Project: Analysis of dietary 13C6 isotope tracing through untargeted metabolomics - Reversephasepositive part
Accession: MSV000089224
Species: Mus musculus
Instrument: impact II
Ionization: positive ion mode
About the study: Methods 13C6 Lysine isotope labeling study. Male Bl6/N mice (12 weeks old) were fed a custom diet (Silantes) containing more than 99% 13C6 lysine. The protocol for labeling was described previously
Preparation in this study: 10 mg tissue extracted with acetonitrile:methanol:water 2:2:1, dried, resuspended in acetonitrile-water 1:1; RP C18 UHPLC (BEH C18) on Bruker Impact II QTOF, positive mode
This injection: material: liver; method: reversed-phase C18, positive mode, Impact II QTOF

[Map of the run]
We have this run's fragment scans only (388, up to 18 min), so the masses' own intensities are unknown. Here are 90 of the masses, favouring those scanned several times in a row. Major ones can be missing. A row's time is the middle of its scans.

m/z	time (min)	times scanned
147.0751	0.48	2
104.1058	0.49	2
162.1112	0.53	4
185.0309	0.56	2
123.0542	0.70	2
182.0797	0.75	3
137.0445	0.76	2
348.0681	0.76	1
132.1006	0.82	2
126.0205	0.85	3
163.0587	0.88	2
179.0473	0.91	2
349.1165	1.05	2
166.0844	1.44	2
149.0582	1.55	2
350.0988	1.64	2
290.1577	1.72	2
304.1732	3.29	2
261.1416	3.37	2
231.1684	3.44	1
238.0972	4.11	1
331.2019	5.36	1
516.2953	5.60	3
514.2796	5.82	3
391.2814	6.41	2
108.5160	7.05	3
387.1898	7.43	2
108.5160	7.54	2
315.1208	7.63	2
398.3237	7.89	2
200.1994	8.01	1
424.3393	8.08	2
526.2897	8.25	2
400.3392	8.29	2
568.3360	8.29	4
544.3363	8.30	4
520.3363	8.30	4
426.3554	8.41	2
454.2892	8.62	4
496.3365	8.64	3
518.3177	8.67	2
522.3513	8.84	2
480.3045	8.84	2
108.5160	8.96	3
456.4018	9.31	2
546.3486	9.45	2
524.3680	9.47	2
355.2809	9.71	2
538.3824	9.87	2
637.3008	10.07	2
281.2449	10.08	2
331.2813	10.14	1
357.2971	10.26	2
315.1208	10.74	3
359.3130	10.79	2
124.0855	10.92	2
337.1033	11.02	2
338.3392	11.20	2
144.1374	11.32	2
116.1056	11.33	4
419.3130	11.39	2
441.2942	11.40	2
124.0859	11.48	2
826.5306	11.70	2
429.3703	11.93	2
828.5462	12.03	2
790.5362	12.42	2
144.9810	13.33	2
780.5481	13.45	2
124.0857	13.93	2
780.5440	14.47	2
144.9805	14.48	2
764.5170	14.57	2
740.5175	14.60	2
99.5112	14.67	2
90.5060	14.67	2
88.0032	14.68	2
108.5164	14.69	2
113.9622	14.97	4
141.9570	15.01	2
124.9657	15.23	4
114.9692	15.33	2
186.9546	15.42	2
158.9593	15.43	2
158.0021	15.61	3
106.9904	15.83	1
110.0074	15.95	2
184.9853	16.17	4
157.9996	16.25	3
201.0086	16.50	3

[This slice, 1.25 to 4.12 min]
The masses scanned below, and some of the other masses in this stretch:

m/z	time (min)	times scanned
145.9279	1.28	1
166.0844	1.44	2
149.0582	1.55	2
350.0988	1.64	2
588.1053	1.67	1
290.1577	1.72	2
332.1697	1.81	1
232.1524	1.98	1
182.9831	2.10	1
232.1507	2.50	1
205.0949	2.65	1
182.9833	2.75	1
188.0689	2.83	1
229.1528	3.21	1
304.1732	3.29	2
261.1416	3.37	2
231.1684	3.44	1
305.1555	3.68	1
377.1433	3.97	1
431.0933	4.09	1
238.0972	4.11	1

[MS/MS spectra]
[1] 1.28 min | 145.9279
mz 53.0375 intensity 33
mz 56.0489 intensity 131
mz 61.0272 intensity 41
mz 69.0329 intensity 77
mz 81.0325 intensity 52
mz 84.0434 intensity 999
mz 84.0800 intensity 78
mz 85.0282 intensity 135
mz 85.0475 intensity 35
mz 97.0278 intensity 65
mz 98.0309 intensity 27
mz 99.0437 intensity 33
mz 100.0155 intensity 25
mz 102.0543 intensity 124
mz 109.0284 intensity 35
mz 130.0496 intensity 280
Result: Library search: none. No confident formula.

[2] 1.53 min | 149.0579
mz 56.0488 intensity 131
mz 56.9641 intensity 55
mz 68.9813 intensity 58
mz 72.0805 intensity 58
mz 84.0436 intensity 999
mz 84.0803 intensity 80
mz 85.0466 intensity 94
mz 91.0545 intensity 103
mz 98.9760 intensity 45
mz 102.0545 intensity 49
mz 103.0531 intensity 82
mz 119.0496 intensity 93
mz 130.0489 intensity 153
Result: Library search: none. No confident formula. Low-mass fragments fit 103.0531 C8H7+, 84.0803 C5H10N+, 72.0805 C4H10N+, 56.0488 C3H6N+.

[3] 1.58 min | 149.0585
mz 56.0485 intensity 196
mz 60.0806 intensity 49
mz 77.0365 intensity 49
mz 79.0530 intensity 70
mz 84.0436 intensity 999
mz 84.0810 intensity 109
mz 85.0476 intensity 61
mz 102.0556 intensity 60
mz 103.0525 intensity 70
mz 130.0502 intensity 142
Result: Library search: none. No confident formula. Low-mass fragments fit 84.0810 C5H10N+, 79.0530 C6H7+, 56.0485 C3H6N+.

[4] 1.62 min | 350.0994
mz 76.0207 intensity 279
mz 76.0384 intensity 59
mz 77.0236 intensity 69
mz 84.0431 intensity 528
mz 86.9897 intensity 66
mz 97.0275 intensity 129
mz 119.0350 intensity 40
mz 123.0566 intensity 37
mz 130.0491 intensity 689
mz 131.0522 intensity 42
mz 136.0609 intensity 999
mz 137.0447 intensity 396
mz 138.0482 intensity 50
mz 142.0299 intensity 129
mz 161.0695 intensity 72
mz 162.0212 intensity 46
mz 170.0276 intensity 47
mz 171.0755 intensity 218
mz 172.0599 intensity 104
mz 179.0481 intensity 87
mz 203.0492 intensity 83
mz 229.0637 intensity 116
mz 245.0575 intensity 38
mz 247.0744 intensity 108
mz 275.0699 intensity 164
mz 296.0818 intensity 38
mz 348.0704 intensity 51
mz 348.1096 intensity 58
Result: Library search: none. No confident formula. Low-mass fragments fit 130.0491 C5H8NO3+, 84.0431 C4H6NO+, 76.0384 C2H6NO2+.

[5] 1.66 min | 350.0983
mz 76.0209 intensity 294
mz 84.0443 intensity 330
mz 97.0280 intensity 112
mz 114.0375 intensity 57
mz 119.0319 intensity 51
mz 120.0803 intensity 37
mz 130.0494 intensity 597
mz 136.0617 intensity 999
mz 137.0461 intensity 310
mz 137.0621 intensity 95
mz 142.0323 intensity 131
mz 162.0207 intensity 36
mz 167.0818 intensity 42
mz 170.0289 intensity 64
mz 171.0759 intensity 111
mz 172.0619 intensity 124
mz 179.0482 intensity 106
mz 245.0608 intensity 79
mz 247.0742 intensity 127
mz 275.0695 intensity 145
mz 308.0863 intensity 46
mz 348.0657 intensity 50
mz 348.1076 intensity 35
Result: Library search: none. Tentative formulas, best first: C12H20N3O7S+, score 0.10. Low-mass fragments fit 130.0494 C5H8NO3+, 97.0280 C5H5O2+, 84.0443 C4H6NO+.

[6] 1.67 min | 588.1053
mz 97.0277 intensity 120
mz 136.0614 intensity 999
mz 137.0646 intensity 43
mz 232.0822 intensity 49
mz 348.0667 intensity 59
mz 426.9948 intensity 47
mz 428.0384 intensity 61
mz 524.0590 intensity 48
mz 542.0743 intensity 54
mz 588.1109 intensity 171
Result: Likely CCOC1OC(COP(=O)(O)OP(=O)(O)OCC2OC(n3cnc4c(N)ncnc43)C(O)C2O)C(O)C1O or a close isomer (C17H27N5O14P2, [M+H]+). Estimated probability 0.70.
Annotated peaks: m/z 588.1109 precursor; m/z 428.0384 C15H16N3O8P2+; m/z 136.0614 C5H6N5+; m/z 97.0277 C5H5O2+

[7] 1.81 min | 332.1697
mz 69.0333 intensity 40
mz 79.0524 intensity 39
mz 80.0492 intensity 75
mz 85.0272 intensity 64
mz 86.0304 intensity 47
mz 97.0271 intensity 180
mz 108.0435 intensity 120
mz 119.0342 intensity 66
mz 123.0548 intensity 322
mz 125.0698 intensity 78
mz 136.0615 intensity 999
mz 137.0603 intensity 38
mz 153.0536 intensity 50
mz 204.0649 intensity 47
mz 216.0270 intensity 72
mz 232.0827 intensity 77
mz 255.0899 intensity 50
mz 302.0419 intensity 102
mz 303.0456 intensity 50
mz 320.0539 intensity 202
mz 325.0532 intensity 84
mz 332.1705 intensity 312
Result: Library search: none. No confident formula. Low-mass fragments fit 85.0272 C4H5O2+, 80.0492 C5H6N+.

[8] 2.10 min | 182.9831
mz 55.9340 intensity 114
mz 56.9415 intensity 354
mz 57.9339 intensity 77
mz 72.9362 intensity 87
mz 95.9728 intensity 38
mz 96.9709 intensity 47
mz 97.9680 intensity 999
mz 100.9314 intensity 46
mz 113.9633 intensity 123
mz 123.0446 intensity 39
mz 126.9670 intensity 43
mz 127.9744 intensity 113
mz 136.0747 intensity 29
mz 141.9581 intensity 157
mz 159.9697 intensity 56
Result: Reads as inorganic or metal-containing ion. Estimated probability 0.80.

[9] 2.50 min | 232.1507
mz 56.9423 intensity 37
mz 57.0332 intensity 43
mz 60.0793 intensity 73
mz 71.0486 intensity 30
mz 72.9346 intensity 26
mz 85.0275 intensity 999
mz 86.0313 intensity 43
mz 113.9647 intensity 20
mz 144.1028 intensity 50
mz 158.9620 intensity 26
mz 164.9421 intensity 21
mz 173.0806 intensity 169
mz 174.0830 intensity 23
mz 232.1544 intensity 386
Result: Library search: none. No confident formula. Low-mass fragments fit 60.0793 C3H10N+.

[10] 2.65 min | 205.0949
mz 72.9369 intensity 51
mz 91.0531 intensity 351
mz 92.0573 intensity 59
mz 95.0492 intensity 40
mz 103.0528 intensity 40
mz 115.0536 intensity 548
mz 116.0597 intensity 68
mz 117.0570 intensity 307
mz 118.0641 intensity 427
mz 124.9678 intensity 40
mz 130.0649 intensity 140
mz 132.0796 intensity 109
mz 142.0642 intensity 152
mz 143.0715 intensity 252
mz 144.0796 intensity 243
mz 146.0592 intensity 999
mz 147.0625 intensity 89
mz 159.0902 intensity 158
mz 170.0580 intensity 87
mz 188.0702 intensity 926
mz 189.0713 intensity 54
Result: Likely Tryptophan, NC(Cc1c[nH]c2ccccc12)C(=O)O (C11H12N2O2, [M+H]+). Estimated probability 0.84. Class: Indoles and derivatives.
Annotated peaks: m/z 188.0702 C11H10NO2+ (loss of NH3); m/z 170.0580 C11H8NO+ (loss of H2O + NH3); m/z 159.0902 C10H11N2+ tryptophan immonium; m/z 146.0592 C9H8NO+ (loss of C2H5NO); m/z 144.0796 C10H10N+ (loss of CH3NO2); m/z 143.0715 C10H9N+•; m/z 142.0642 C10H8N+ (loss of CH5NO2); m/z 132.0796 C9H10N+ from *Cc1c[nH]c2ccccc12; m/z 130.0649 C9H8N+ indolylmethyl (quinolinium); m/z 118.0641 C8H8N+ from *c1c[nH]c2ccccc12; m/z 117.0570 C8H7N+•; m/z 115.0536 C9H7+ (loss of C2H6N2O2); m/z 95.0492 C6H7O+ (loss of C5H6N2O); m/z 91.0531 C7H7+ (loss of C4H6N2O2)
Possible structures for C11H12N2O2 [M+H]+ (probability): Tryptophan, NC(Cc1c[nH]c2ccccc12)C(=O)O (84%); something else (16%)

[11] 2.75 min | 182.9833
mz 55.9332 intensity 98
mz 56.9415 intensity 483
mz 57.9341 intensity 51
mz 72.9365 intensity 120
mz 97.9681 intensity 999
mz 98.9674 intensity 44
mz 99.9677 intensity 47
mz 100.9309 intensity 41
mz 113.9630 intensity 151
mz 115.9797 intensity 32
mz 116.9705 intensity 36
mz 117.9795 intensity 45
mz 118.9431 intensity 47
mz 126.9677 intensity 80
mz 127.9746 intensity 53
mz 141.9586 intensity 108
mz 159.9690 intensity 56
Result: Reads as inorganic or metal-containing ion. Estimated probability 0.80.

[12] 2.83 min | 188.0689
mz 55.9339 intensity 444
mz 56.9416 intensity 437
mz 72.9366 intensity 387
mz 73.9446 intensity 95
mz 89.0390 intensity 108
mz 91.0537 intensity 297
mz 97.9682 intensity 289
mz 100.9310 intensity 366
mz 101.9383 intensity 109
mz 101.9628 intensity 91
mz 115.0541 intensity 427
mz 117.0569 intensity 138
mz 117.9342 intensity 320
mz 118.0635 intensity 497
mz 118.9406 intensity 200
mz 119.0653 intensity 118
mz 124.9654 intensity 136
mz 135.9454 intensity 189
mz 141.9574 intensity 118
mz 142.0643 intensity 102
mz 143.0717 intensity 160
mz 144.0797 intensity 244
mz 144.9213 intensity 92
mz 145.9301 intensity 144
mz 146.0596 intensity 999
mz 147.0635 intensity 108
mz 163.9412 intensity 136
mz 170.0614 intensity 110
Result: Composition C11H10NO2+; not identified further. Some main peaks are unassigned, so the spectrum may be mixed.

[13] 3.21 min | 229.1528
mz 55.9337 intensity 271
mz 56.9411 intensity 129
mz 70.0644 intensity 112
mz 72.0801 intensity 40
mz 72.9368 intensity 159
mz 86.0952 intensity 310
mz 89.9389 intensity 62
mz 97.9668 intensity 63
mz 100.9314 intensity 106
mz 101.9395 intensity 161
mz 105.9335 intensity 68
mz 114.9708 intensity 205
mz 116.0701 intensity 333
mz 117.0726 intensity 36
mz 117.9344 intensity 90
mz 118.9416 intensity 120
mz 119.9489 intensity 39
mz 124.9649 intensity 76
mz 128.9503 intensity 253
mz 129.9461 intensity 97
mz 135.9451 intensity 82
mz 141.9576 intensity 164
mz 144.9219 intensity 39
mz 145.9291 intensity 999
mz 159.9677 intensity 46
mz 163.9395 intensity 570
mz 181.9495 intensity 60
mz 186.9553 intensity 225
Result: Composition C11H21N2O3+; not identified further. This scan alone may not settle the call. Some main peaks are unassigned, so the spectrum may be mixed.

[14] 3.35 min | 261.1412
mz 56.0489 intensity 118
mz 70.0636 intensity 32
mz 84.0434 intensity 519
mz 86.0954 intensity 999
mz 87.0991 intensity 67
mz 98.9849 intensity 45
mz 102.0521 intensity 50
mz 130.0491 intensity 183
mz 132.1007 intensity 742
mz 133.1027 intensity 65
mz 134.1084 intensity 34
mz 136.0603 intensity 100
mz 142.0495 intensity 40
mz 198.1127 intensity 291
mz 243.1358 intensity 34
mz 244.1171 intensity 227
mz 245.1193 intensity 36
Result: Tentatively gamma-Glutamylleucine, CC(C)CC(NC(=O)CCC(N)C(=O)O)C(=O)O or a related isomer (C11H20N2O5, [M+H]+). Estimated probability 0.57.
Annotated peaks: m/z 244.1171 C11H18NO5+ (loss of NH3); m/z 142.0495 C6H8NO3+ (loss of C5H13NO2); m/z 136.0603 C4H10NO4+ (loss of C7H11NO); m/z 132.1007 C6H14NO2+ (loss of C5H7NO3); m/z 130.0491 C5H8NO3+ (loss of C6H13NO2); m/z 86.0954 C5H12N+ (loss of C6H9NO5); m/z 84.0434 C4H6NO+ (loss of C7H15NO4); m/z 56.0489 C3H6N+

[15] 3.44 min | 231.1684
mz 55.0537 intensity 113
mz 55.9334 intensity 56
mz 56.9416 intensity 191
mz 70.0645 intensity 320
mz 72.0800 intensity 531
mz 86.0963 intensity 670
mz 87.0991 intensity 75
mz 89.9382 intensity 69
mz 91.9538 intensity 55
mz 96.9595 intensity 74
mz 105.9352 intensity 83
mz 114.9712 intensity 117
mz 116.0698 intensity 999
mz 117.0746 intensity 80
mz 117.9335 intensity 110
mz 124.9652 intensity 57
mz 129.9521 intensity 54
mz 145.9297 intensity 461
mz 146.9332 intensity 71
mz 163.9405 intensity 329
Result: Ion C11H23N2O3+, likely [M+H]+ of C11H22N2O3; structure open. Estimated probability 0.86. Class: Carboxylic acids and derivatives.
Annotated peaks: m/z 116.0698 C5H10NO2+ (loss of C6H13NO); m/z 86.0963 C5H12N+ (loss of C6H11NO3); m/z 72.0800 C4H10N+ (loss of C7H13NO3); m/z 70.0645 C4H8N+ (loss of C7H15NO3); m/z 55.0537 C4H7+ (loss of C7H16N2O3)

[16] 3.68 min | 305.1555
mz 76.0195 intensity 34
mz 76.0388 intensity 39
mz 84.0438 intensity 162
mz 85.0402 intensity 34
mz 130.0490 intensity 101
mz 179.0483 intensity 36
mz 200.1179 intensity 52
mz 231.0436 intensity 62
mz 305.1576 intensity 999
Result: Probably not a sample metabolite as such: magnesium adduct ion, MgC14H26O4Na+. Estimated probability 0.52.

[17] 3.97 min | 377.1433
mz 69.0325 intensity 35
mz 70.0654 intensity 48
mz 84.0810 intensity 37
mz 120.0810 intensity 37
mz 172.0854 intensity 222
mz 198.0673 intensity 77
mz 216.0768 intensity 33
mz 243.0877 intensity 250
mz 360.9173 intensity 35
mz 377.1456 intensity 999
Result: Likely Riboflavin, Cc1cc2nc3c(=O)[nH]c(=O)nc-3n(CC(O)C(O)C(O)CO)c2cc1C (C17H20N4O6, [M+H]+). Estimated probability 0.78.
Annotated peaks: m/z 377.1456 precursor; m/z 243.0877 C14H13NO3+•; m/z 216.0768 C13H12O3+•; m/z 198.0673 C13H10O2+•; m/z 172.0854 C10H10N3+; m/z 120.0810 C8H10N+; m/z 84.0810 C5H10N+; m/z 70.0654 C4H8N+; m/z 69.0325 C4H5O+
Possible structures for C17H20N4O6 [M+H]+ (probability): Riboflavin, Cc1cc2nc3c(=O)[nH]c(=O)nc-3n(CC(O)C(O)C(O)CO)c2cc1C (78%); Cc1cc2nc3[nH]c(=O)n(CC(O)C(O)C(O)CO)c(=O)c3nc2cc1C (3%); Cc1cccc2c1nc1c(=O)n(C)c(=O)nc-1n2CC(O)C(O)C(O)CO (3%); something else (16%)

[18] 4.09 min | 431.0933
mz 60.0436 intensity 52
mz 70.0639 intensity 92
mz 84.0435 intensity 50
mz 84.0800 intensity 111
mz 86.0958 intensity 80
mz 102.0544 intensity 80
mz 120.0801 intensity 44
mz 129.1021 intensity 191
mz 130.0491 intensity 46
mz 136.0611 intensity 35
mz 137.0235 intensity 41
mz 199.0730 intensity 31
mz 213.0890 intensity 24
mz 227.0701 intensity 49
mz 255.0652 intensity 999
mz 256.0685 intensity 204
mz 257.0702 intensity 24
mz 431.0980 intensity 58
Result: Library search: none. Tentative formulas, best first: C15H20N4O9P+, score 0.30. Low-mass fragments fit 129.1021 C6H13N2O+, 102.0544 C4H8NO2+, 86.0958 C5H12N+, 84.0800 C5H10N+, 70.0639 C4H8N+, 60.0436 C2H6NO+.

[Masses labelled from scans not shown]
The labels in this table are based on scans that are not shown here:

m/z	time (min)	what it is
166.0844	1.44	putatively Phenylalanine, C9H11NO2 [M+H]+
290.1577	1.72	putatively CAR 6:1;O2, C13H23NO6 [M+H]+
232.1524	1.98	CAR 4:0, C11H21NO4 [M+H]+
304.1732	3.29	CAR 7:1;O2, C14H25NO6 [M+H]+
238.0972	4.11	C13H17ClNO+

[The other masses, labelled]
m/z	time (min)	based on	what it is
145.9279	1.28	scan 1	unassigned
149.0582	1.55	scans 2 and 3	unassigned
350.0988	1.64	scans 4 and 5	unassigned
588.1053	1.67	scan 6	likely CCOC1OC(COP(=O)(O)OP(=O)(O)OCC2OC(n3cnc4c(N)ncnc43)C(O)C2O)C(O)C1O or an isomer, C17H27N5O14P2 [M+H]+
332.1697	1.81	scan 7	unassigned
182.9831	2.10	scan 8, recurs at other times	probably an inorganic or metal-containing ion (perhaps background, or a peak's tail)
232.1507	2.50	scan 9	unassigned
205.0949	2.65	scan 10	likely Tryptophan, C11H12N2O2 [M+H]+
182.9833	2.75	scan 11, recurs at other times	probably an inorganic or metal-containing ion (perhaps background, or a peak's tail)
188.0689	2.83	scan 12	probably C11H10NO2+ (the spectrum may be mixed)
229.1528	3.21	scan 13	probably C11H21N2O3+ (the spectrum may be mixed)
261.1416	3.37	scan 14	tentatively gamma-Glutamylleucine or an isomer, C11H20N2O5 [M+H]+
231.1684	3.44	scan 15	probably C11H22N2O3 [M+H]+
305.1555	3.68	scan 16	probably a magnesium adduct ion
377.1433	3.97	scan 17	likely Riboflavin, C17H20N4O6 [M+H]+
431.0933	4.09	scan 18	unassigned